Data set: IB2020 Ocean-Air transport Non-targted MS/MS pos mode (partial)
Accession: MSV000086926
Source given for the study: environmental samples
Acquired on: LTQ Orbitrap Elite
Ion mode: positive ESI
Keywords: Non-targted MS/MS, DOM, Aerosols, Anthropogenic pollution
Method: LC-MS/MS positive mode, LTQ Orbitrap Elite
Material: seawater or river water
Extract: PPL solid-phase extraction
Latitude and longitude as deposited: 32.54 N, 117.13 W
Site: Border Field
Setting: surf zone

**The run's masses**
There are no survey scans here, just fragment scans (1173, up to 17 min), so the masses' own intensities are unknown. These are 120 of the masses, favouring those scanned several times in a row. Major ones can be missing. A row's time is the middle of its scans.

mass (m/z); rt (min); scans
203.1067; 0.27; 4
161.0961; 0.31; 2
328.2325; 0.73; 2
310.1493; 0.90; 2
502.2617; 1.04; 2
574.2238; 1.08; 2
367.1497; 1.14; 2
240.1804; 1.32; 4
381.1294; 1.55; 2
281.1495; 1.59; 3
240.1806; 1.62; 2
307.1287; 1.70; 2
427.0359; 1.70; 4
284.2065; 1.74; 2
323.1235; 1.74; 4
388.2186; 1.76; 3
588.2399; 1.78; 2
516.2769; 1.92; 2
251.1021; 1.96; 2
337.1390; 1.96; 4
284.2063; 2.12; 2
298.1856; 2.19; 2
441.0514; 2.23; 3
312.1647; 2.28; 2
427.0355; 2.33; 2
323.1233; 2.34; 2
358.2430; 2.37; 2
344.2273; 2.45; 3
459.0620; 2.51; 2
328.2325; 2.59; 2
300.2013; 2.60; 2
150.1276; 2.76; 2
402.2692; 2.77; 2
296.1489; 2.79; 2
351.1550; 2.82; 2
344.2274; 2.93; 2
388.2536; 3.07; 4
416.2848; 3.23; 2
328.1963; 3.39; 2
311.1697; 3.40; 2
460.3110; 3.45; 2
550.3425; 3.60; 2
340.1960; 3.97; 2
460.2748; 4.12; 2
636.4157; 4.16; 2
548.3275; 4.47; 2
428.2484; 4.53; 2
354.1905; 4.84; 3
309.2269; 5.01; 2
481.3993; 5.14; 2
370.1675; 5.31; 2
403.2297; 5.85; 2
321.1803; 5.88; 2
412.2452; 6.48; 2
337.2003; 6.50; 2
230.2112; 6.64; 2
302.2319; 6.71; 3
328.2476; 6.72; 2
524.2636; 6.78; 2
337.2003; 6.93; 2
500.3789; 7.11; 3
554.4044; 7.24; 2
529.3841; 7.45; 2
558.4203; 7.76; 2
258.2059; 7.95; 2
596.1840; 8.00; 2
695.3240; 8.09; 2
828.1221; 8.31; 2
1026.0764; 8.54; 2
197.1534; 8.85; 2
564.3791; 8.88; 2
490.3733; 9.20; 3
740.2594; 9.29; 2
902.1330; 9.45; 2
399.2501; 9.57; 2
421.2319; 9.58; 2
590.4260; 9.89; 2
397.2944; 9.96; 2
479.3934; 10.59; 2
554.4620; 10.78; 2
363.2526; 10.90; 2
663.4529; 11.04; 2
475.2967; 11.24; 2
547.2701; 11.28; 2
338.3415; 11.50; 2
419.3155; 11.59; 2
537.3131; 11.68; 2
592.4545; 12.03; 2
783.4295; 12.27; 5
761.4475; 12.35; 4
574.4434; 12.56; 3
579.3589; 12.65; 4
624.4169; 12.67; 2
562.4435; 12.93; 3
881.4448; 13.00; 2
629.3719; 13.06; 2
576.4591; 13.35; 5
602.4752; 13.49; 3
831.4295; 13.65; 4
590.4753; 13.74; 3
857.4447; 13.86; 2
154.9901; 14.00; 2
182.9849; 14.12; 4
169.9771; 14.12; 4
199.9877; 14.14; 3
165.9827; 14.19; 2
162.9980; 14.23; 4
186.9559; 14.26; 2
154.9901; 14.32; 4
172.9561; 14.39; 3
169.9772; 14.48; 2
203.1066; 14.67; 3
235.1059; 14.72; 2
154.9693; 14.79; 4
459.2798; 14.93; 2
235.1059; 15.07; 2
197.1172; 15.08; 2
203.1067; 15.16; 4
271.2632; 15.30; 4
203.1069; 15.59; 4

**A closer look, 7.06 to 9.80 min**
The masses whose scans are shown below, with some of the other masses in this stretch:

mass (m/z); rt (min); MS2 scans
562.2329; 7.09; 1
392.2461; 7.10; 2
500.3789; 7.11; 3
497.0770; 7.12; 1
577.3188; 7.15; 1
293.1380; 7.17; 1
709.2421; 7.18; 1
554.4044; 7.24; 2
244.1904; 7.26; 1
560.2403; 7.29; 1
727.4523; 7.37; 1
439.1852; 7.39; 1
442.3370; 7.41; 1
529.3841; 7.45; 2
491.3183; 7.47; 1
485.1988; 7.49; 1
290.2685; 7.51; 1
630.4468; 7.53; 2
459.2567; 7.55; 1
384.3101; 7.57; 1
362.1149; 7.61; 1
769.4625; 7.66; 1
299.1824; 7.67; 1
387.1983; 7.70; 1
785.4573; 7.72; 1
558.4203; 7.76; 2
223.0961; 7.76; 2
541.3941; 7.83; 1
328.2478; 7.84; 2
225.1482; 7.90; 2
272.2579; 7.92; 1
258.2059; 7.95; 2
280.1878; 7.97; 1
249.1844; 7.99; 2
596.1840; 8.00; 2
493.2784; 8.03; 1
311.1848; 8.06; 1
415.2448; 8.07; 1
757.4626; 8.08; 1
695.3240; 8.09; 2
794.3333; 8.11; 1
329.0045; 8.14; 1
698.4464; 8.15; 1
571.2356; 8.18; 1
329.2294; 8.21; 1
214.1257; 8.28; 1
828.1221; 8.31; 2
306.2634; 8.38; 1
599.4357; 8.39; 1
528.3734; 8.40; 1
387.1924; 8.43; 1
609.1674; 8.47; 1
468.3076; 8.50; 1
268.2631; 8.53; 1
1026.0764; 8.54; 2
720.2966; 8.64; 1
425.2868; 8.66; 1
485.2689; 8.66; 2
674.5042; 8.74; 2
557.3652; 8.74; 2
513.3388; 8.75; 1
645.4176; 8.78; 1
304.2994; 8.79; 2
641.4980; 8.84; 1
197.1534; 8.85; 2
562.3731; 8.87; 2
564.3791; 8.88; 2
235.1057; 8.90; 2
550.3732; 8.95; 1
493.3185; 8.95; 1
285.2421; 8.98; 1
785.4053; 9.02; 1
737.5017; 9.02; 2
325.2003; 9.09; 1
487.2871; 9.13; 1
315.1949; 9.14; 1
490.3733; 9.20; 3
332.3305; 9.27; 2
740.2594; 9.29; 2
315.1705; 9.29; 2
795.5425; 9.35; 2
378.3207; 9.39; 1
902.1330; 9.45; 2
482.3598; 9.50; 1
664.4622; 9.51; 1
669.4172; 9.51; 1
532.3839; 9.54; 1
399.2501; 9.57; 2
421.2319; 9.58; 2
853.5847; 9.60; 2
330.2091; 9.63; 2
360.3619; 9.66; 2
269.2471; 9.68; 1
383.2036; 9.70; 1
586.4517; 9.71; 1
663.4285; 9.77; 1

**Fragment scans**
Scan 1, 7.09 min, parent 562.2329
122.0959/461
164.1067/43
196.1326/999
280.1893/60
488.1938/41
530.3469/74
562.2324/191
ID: Formula candidates: C21H40NO16+, score 0.79; C34H32N3O5+, score 0.17. If C21H40NO16+: assigned ions: 488.1938 C18H34NO14+, 280.1893 C16H26NO3+, 196.1326 C11H18NO2+, 164.1067 C10H14NO+. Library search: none.

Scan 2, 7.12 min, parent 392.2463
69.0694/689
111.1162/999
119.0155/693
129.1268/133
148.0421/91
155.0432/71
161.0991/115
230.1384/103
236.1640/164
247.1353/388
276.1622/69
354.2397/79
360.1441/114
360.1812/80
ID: Tentative composition C19H38NO5S+.
Annotated peaks:
276.1622 = C13H26NO3S+
247.1353 = C12H23O3S+
230.1384 = C11H20NO4+
161.0991 = C8H17OS+
148.0421 = C5H10NO2S+
129.1268 = C8H17O+
119.0155 = C4H7O2S+
111.1162 = C8H15+
69.0694 = C5H9+

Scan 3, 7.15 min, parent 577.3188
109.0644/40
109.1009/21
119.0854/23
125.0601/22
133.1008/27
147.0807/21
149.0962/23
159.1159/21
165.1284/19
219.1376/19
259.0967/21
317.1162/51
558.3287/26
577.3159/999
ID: The ion is C26H50NaO12+. Another ion of the same compound would help confirm this.
Annotated peaks:
577.3159 = C26H50NaO12+ (precursor)
219.1376 = C14H19O2+
159.1159 = C12H15+
149.0962 = C10H13O+
147.0807 = C10H11O+
133.1008 = C10H13+
125.0601 = C7H9O2+
119.0854 = C9H11+
109.1009 = C8H13+
109.0644 = C7H9O+

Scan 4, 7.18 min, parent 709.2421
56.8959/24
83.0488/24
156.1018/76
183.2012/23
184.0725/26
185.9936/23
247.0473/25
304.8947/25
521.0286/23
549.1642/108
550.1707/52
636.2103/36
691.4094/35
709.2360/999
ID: Fragments with one fitting formula: 83.0488 C5H7O+. Formula: undetermined. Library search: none.

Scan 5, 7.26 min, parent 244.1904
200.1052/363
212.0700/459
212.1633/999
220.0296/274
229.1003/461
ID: Tentative composition C13H26NO3+.

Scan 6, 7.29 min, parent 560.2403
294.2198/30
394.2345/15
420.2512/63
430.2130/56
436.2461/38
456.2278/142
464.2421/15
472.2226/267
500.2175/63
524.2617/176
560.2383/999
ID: Losses from the precursor: HCl to 524.2617, C2H4O2 to 500.2175. Formula candidates: C30H39ClNO7+, score 0.09. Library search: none.

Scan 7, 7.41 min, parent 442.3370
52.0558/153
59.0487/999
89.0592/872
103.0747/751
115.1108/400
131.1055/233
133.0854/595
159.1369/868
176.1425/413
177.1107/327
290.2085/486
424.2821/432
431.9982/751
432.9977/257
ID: The ion is C21H48NO8+. This scan alone may not settle the call.
Annotated peaks:
177.1107 = C8H17O4+
176.1425 = C12H18N+
159.1369 = C9H19O2+
133.0854 = C6H13O3+
131.1055 = C7H15O2+
115.1108 = C7H15O+
103.0747 = C5H11O2+
89.0592 = C4H9O2+
59.0487 = C3H7O+

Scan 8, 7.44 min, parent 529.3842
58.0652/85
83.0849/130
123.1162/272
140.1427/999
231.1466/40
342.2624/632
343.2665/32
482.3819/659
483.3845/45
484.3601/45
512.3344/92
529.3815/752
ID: Tentative composition C28H53N2O7+.
Annotated peaks:
529.3815 = C28H53N2O7+ (precursor)
484.3601 = C27H50NO6+
342.2624 = C19H36NO4+
140.1427 = C9H18N+
123.1162 = C9H15+
83.0849 = C6H11+
58.0652 = C3H8N+

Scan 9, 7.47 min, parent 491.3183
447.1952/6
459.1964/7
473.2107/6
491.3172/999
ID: The ion is C23H48NaO9+. Another ion of the same compound would help confirm this.

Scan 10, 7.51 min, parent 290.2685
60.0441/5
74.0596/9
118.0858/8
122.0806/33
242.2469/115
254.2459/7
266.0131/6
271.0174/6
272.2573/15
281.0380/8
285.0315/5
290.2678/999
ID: Tentatively N,N-bis(2-hydroxyethyl)dodecan-1-amine oxide, CCCCCCCCCCCC[N+]([O-])(CCO)CCO or a related isomer (C16H35NO3, [M+H]+). Class: Organonitrogen compounds.
Annotated peaks:
290.2678 = C16H36NO3+ (precursor)
272.2573 = C16H34NO2+
254.2459 = C16H32NO+
242.2469 = C15H32NO+
122.0806 = C4H12NO3+
118.0858 = C5H12NO2+
74.0596 = C3H8NO+
60.0441 = C2H6NO+

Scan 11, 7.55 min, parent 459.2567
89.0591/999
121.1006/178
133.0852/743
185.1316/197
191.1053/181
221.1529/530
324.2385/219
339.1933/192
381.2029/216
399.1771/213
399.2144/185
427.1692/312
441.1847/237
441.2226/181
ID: Fragments with one fitting formula: 133.0852 C6H13O3+, 121.1006 C9H13+, 89.0591 C4H9O2+. Possible markers: 133.0852 (polyethylene glycol unit), 89.0591 (polyethylene glycol unit). Formula: undetermined. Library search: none.

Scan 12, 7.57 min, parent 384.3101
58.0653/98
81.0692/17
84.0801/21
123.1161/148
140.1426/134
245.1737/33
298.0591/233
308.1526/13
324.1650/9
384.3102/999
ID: The ion is C22H42NO4+. Class: Fatty Acyls.
Annotated peaks:
384.3102 = C22H42NO4+ (precursor)
245.1737 = C13H25O4+
140.1426 = C9H18N+
123.1161 = C9H15+
84.0801 = C5H10N+
81.0692 = C6H9+
58.0653 = C3H8N+

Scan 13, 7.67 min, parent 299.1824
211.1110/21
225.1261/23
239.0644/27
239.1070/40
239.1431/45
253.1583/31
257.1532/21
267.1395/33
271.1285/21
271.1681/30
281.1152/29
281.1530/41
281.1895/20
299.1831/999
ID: Reads as calcium adduct ion (CaC14H31N2S+).

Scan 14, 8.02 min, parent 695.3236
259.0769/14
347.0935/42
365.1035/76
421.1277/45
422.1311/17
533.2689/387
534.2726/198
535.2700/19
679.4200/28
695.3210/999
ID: Tentative composition C33H52NaO14+.
Annotated peaks:
695.3210 = C33H52NaO14+ (precursor)
535.2700 = C23H44NaO12+
533.2689 = C27H42NaO9+
365.1035 = C12H22NaO11+
347.0935 = C12H20NaO10+

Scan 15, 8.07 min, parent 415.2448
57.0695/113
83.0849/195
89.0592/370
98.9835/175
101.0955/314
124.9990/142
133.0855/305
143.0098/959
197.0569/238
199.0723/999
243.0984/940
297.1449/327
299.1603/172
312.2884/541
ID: Ion C18H40O8P+, likely [M+H]+ of C18H39O8P; structure open. Class: Organic phosphoric acids and derivatives.
Annotated peaks:
299.1603 = C12H28O6P+
297.1449 = C12H26O6P+
243.0984 = C8H20O6P+
199.0723 = C6H16O5P+
197.0569 = C6H14O5P+
143.0098 = C2H8O5P+
133.0855 = C6H13O3+
124.9990 = C2H6O4P+
101.0955 = C6H13O+
98.9835 = H4O4P+
89.0592 = C4H9O2+
83.0849 = C6H11+
57.0695 = C4H9+
Chance of each structure for C18H39O8P [M+H]+:
24% bis(2-butoxyethyl) 2-(3-hydroxybutoxy)ethyl phosphate, CCCCOCCOP(=O)(OCCOCCCC)OCCOCCC(C)O
10% bis(2-butoxyethyl) 2-(4-hydroxybutoxy)ethyl phosphate, CCCCOCCOP(=O)(OCCOCCCC)OCCOCCCCO
5% bis(2-butoxyethyl) 2-(2-hydroxybutoxy)ethyl phosphate, CCCCOCCOP(=O)(OCCOCCCC)OCCOCC(O)CC (in silico)
61% other

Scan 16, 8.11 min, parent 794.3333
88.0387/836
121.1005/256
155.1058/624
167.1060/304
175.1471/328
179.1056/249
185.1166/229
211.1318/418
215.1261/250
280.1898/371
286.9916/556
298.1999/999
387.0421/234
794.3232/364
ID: Fragments with one fitting formula: 167.1060 C10H15O2+, 155.1058 C9H15O2+, 121.1005 C9H13+, 88.0387 C3H6NO2+. Formula: undetermined. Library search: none.

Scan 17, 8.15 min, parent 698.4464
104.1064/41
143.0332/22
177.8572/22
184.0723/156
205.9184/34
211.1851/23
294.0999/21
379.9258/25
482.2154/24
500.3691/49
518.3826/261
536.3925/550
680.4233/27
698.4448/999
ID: Tentative composition C37H64NO11+.
Annotated peaks:
698.4448 = C37H64NO11+ (precursor)
536.3925 = C31H54NO6+
518.3826 = C31H52NO5+
104.1064 = C5H14NO+

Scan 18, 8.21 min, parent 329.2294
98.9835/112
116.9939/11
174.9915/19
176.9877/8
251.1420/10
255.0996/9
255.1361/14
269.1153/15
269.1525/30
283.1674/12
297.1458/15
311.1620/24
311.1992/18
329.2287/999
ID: The ion is C16H34NaO5+. Another ion of the same compound would help confirm this.

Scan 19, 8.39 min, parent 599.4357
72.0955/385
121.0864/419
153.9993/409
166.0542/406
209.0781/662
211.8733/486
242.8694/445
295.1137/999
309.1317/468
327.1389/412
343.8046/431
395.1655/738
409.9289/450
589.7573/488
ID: The ion is C30H63O11+. This scan alone may not settle the call.

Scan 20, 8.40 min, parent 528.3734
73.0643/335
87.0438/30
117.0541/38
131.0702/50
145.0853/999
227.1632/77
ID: Ion C25H54NO10+, likely [M+NH4]+ of C25H50O10; structure open.
Annotated peaks:
227.1632 = C13H23O3+
145.0853 = C7H13O3+
131.0702 = C6H11O3+
73.0643 = C4H9O+

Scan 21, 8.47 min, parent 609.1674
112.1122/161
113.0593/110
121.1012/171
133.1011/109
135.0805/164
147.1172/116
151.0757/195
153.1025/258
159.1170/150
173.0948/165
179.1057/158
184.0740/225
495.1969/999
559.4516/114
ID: Fragments with one fitting formula: 173.0948 C12H13O+, 133.1011 C10H13+, 113.0593 C6H9O2+. Formula: undetermined. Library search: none.

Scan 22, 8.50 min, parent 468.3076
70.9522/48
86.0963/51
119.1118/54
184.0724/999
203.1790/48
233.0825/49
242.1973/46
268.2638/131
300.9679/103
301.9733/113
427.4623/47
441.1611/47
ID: The ion is C22H47NO7P+. Class: Glycerophospholipids. This scan alone may not settle the call.
Annotated peaks:
203.1790 = C15H23+
184.0724 = C5H15NO4P+
86.0963 = C5H12N+

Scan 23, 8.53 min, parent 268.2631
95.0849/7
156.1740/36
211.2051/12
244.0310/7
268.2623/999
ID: Ion C17H34NO+, likely [M+H]+ of C17H33NO; structure open.
Annotated peaks:
268.2623 = C17H34NO+ (precursor)
211.2051 = C14H27O+
156.1740 = C10H22N+
95.0849 = C7H11+

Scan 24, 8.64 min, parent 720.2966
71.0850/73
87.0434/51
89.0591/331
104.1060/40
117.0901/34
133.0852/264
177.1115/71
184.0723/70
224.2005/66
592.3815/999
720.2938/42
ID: Fragments with one fitting formula: 133.0852 C6H13O3+, 89.0591 C4H9O2+, 87.0434 C4H7O2+, 71.0850 C5H11+. Possible markers: 133.0852 (polyethylene glycol unit), 89.0591 (polyethylene glycol unit). Formula: undetermined. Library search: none.

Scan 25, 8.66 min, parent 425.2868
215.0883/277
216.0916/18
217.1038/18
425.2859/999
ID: Ion C22H42NaO6+, likely [M+Na]+ of C22H42O6; structure open.
Annotated peaks:
425.2859 = C22H42NaO6+ (precursor)
217.1038 = C8H18NaO5+
215.0883 = C8H16NaO5+

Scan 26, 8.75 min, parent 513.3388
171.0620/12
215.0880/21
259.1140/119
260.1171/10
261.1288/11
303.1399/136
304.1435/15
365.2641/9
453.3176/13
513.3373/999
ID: Ion C26H50NaO8+, likely [M+Na]+ of C26H50O8; structure open. This scan alone may not settle the call.
Annotated peaks:
513.3373 = C26H50NaO8+ (precursor)
453.3176 = C24H46NaO6+
365.2641 = C20H38NaO4+
303.1399 = C12H24NaO7+
261.1288 = C10H22NaO6+
259.1140 = C10H20NaO6+
215.0880 = C8H16NaO5+
171.0620 = C6H12NaO4+

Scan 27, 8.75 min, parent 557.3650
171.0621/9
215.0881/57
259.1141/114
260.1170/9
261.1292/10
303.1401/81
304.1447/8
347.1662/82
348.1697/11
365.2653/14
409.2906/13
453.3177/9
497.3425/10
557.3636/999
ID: Tentative composition C28H54NaO9+.
Annotated peaks:
557.3636 = C28H54NaO9+ (precursor)
497.3425 = C26H50NaO7+
409.2906 = C22H42NaO5+
365.2653 = C20H38NaO4+
347.1662 = C14H28NaO8+
303.1401 = C12H24NaO7+
261.1292 = C10H22NaO6+
259.1141 = C10H20NaO6+
215.0881 = C8H16NaO5+
171.0621 = C6H12NaO4+

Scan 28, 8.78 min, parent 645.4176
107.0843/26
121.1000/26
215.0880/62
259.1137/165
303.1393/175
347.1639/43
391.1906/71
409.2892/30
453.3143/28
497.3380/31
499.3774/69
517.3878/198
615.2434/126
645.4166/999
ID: Formula: undetermined. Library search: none.

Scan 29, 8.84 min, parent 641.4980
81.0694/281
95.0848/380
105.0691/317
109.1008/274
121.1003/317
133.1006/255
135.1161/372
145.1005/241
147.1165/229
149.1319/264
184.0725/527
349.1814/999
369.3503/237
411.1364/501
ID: Fragments with one fitting formula: 149.1319 C11H17+, 147.1165 C11H15+, 145.1005 C11H13+, 135.1161 C10H15+, 133.1006 C10H13+, 121.1003 C9H13+, 109.1008 C8H13+, 105.0691 C8H9+, 95.0848 C7H11+, 81.0694 C6H9+. Formula: undetermined. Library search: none.

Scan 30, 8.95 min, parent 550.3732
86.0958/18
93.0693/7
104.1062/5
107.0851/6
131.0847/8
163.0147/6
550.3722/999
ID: Tentative composition C31H52NO7+.
Annotated peaks:
550.3722 = C31H52NO7+ (precursor)
131.0847 = C10H11+
107.0851 = C8H11+
104.1062 = C5H14NO+
93.0693 = C7H9+
86.0958 = C5H12N+

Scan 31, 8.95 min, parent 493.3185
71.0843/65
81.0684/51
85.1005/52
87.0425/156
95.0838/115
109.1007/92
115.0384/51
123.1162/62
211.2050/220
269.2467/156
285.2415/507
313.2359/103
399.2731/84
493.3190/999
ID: Fragments with one fitting formula: 123.1162 C9H15+, 115.0384 C5H7O3+, 109.1007 C8H13+, 85.1005 C6H13+. Formula candidates: C25H49O7S+, score 0.23. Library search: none.

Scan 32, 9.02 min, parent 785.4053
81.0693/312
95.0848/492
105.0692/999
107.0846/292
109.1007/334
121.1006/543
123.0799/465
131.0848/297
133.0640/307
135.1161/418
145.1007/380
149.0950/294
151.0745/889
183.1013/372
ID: Fragments with one fitting formula: 149.0950 C10H13O+, 145.1007 C11H13+, 135.1161 C10H15+, 131.0848 C10H11+, 123.0799 C8H11O+, 121.1006 C9H13+, 109.1007 C8H13+, 107.0846 C8H11+, 105.0692 C8H9+, 95.0848 C7H11+, 81.0693 C6H9+. Formula: undetermined. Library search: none.

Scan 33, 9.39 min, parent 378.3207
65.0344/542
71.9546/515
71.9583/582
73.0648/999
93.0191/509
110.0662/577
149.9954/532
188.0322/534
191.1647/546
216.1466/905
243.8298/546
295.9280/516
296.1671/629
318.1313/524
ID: The ion is C20H44NO5+. This scan alone may not settle the call.

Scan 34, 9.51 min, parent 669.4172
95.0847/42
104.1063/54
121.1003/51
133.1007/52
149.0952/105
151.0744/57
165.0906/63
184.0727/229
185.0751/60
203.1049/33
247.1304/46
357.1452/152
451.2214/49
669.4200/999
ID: Fragments with one fitting formula: 165.0906 C10H13O2+, 149.0952 C10H13O+, 133.1007 C10H13+, 121.1003 C9H13+, 104.1063 C5H14NO+, 95.0847 C7H11+. Possible markers: 104.1063 (choline). Formula: undetermined. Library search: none.

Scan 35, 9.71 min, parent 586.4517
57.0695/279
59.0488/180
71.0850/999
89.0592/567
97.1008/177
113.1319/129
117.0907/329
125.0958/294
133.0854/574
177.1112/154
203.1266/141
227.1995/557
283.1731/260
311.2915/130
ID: Ion C29H64NO10+, likely [M+NH4]+ of C29H60O10; structure open. Class: Organooxygen compounds.
Annotated peaks:
283.1731 = C12H27O7+
227.1995 = C14H27O2+
203.1266 = C10H19O4+
177.1112 = C8H17O4+
133.0854 = C6H13O3+
125.0958 = C8H13O+
117.0907 = C6H13O2+
113.1319 = C8H17+
97.1008 = C7H13+
89.0592 = C4H9O2+
71.0850 = C5H11+
59.0488 = C3H7O+
57.0695 = C4H9+
Chance of each structure for C29H60O10 [M+NH4]+:
12% CCCCCCCCOCC(C)OCC(C)OCC(C)OCCOCCOCCOCCOCCOCCO (in silico)
8% CCCCC(CC)COCC(C)OCC(C)OCC(C)OCCOCCOCCOCCOCCOCCO (in silico)
5% CCCCCCCCCCCOCCOCCOCCOCCOCCOCCOCCOCCOCCO
75% other

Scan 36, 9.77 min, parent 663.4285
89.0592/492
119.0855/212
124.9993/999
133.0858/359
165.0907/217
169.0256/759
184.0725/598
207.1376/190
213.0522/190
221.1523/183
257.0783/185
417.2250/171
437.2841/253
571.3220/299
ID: Fragments with one fitting formula: 165.0907 C10H13O2+, 133.0858 C6H13O3+, 89.0592 C4H9O2+. Possible markers: 133.0858 (polyethylene glycol unit), 89.0592 (polyethylene glycol unit). Formula: undetermined. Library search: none.

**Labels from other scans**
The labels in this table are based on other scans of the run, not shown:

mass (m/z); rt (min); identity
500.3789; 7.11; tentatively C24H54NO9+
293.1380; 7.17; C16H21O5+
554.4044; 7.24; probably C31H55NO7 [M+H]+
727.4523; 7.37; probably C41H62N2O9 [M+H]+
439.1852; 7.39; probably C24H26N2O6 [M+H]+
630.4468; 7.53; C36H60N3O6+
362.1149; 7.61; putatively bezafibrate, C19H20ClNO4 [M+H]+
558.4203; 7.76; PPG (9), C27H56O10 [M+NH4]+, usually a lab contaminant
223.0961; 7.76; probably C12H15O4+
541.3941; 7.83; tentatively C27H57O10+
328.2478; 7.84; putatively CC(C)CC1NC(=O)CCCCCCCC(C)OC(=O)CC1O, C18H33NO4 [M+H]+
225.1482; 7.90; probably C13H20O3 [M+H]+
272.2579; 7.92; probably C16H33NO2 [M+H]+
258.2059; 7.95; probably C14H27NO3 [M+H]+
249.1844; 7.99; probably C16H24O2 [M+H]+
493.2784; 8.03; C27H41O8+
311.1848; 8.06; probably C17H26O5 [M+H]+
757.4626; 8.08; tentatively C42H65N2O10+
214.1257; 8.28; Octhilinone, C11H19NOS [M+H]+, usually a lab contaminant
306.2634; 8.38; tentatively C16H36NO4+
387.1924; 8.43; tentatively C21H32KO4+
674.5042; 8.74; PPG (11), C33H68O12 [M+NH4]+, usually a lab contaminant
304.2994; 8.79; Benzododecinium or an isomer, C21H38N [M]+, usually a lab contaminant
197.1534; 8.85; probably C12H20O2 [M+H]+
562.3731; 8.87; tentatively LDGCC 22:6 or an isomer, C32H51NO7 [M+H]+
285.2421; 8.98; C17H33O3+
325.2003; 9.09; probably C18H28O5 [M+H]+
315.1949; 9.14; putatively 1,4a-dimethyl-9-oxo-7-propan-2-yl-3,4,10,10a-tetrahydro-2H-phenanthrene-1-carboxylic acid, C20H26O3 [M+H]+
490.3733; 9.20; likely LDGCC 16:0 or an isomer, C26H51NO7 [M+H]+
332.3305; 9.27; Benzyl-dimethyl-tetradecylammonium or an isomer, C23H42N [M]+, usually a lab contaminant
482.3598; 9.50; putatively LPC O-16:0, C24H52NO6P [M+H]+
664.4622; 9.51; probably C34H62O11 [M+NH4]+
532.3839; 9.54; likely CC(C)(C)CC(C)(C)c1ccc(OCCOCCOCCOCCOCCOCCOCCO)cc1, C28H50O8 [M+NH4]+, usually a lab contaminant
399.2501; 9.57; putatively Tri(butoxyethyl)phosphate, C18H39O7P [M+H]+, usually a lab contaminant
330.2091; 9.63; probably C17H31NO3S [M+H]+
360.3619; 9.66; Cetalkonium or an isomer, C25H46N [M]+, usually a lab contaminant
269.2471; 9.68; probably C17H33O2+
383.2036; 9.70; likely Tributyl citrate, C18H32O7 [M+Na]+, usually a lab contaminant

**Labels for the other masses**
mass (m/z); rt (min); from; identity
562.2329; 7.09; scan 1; no label
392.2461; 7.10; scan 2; tentatively C19H38NO5S+
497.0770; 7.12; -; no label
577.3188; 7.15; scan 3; probably C26H50NaO12+
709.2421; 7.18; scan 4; no label
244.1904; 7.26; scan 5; tentatively C13H26NO3+
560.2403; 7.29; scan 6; no label
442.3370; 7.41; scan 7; probably C21H48NO8+
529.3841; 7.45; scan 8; tentatively C28H53N2O7+
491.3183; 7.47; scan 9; probably C23H48NaO9+
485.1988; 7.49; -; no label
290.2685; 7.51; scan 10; tentatively N,N-bis(2-hydroxyethyl)dodecan-1-amine oxide or an isomer, C16H35NO3 [M+H]+, usually a lab contaminant
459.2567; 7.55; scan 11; no label
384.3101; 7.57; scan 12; C22H42NO4+
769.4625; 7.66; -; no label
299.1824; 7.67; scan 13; probably a calcium adduct ion
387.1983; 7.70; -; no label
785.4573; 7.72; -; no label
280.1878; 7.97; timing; probably [M+Na]+ of the molecule that gives 258.2059 (C14H27NO3)
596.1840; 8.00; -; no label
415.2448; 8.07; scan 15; probably C18H39O8P [M+H]+
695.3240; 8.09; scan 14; tentatively C33H52NaO14+
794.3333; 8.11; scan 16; no label
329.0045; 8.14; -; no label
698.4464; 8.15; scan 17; tentatively C37H64NO11+
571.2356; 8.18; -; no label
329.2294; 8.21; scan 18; probably C16H34NaO5+
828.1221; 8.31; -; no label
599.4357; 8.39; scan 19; probably C30H63O11+
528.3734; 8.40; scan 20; probably C25H50O10 [M+NH4]+
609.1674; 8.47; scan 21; no label
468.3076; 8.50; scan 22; probably C22H47NO7P+
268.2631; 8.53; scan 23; probably C17H33NO [M+H]+
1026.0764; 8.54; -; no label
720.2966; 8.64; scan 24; no label
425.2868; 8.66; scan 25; probably C22H42O6 [M+Na]+
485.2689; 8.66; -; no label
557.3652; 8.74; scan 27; tentatively C28H54NaO9+
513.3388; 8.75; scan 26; probably C26H50O8 [M+Na]+
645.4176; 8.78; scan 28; no label
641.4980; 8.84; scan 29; no label
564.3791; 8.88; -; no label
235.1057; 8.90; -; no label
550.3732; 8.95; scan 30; tentatively C31H52NO7+
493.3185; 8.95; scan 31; no label
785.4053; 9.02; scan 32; no label
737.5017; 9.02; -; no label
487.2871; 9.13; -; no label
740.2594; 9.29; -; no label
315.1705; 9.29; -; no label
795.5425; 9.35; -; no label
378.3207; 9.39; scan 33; probably C20H44NO5+
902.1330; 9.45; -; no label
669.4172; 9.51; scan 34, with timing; probably [M+Na]+ of the molecule that gives 664.4622 (C34H62O11)
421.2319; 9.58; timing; probably [M+Na]+ of the molecule that gives 399.2501 (putatively Tri(butoxyethyl)phosphate), usually a lab contaminant
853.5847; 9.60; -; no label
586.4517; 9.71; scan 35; probably C29H60O10 [M+NH4]+
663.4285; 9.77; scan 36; no label

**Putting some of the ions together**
- At 7.95 min, 2 masses probably come from one molecule, C14H27NO3: 258.2059 [M+H]+ and 280.1878 [M+Na]+.
- At 9.51 min, 2 masses probably come from one molecule, C34H62O11: 664.4622 [M+NH4]+ and 669.4172 [M+Na]+.
- At 9.57 min, 2 masses probably come from one molecule, putatively Tri(butoxyethyl)phosphate (C18H39O7P), usually a lab contaminant: 399.2501 [M+H]+ and 421.2319 [M+Na]+.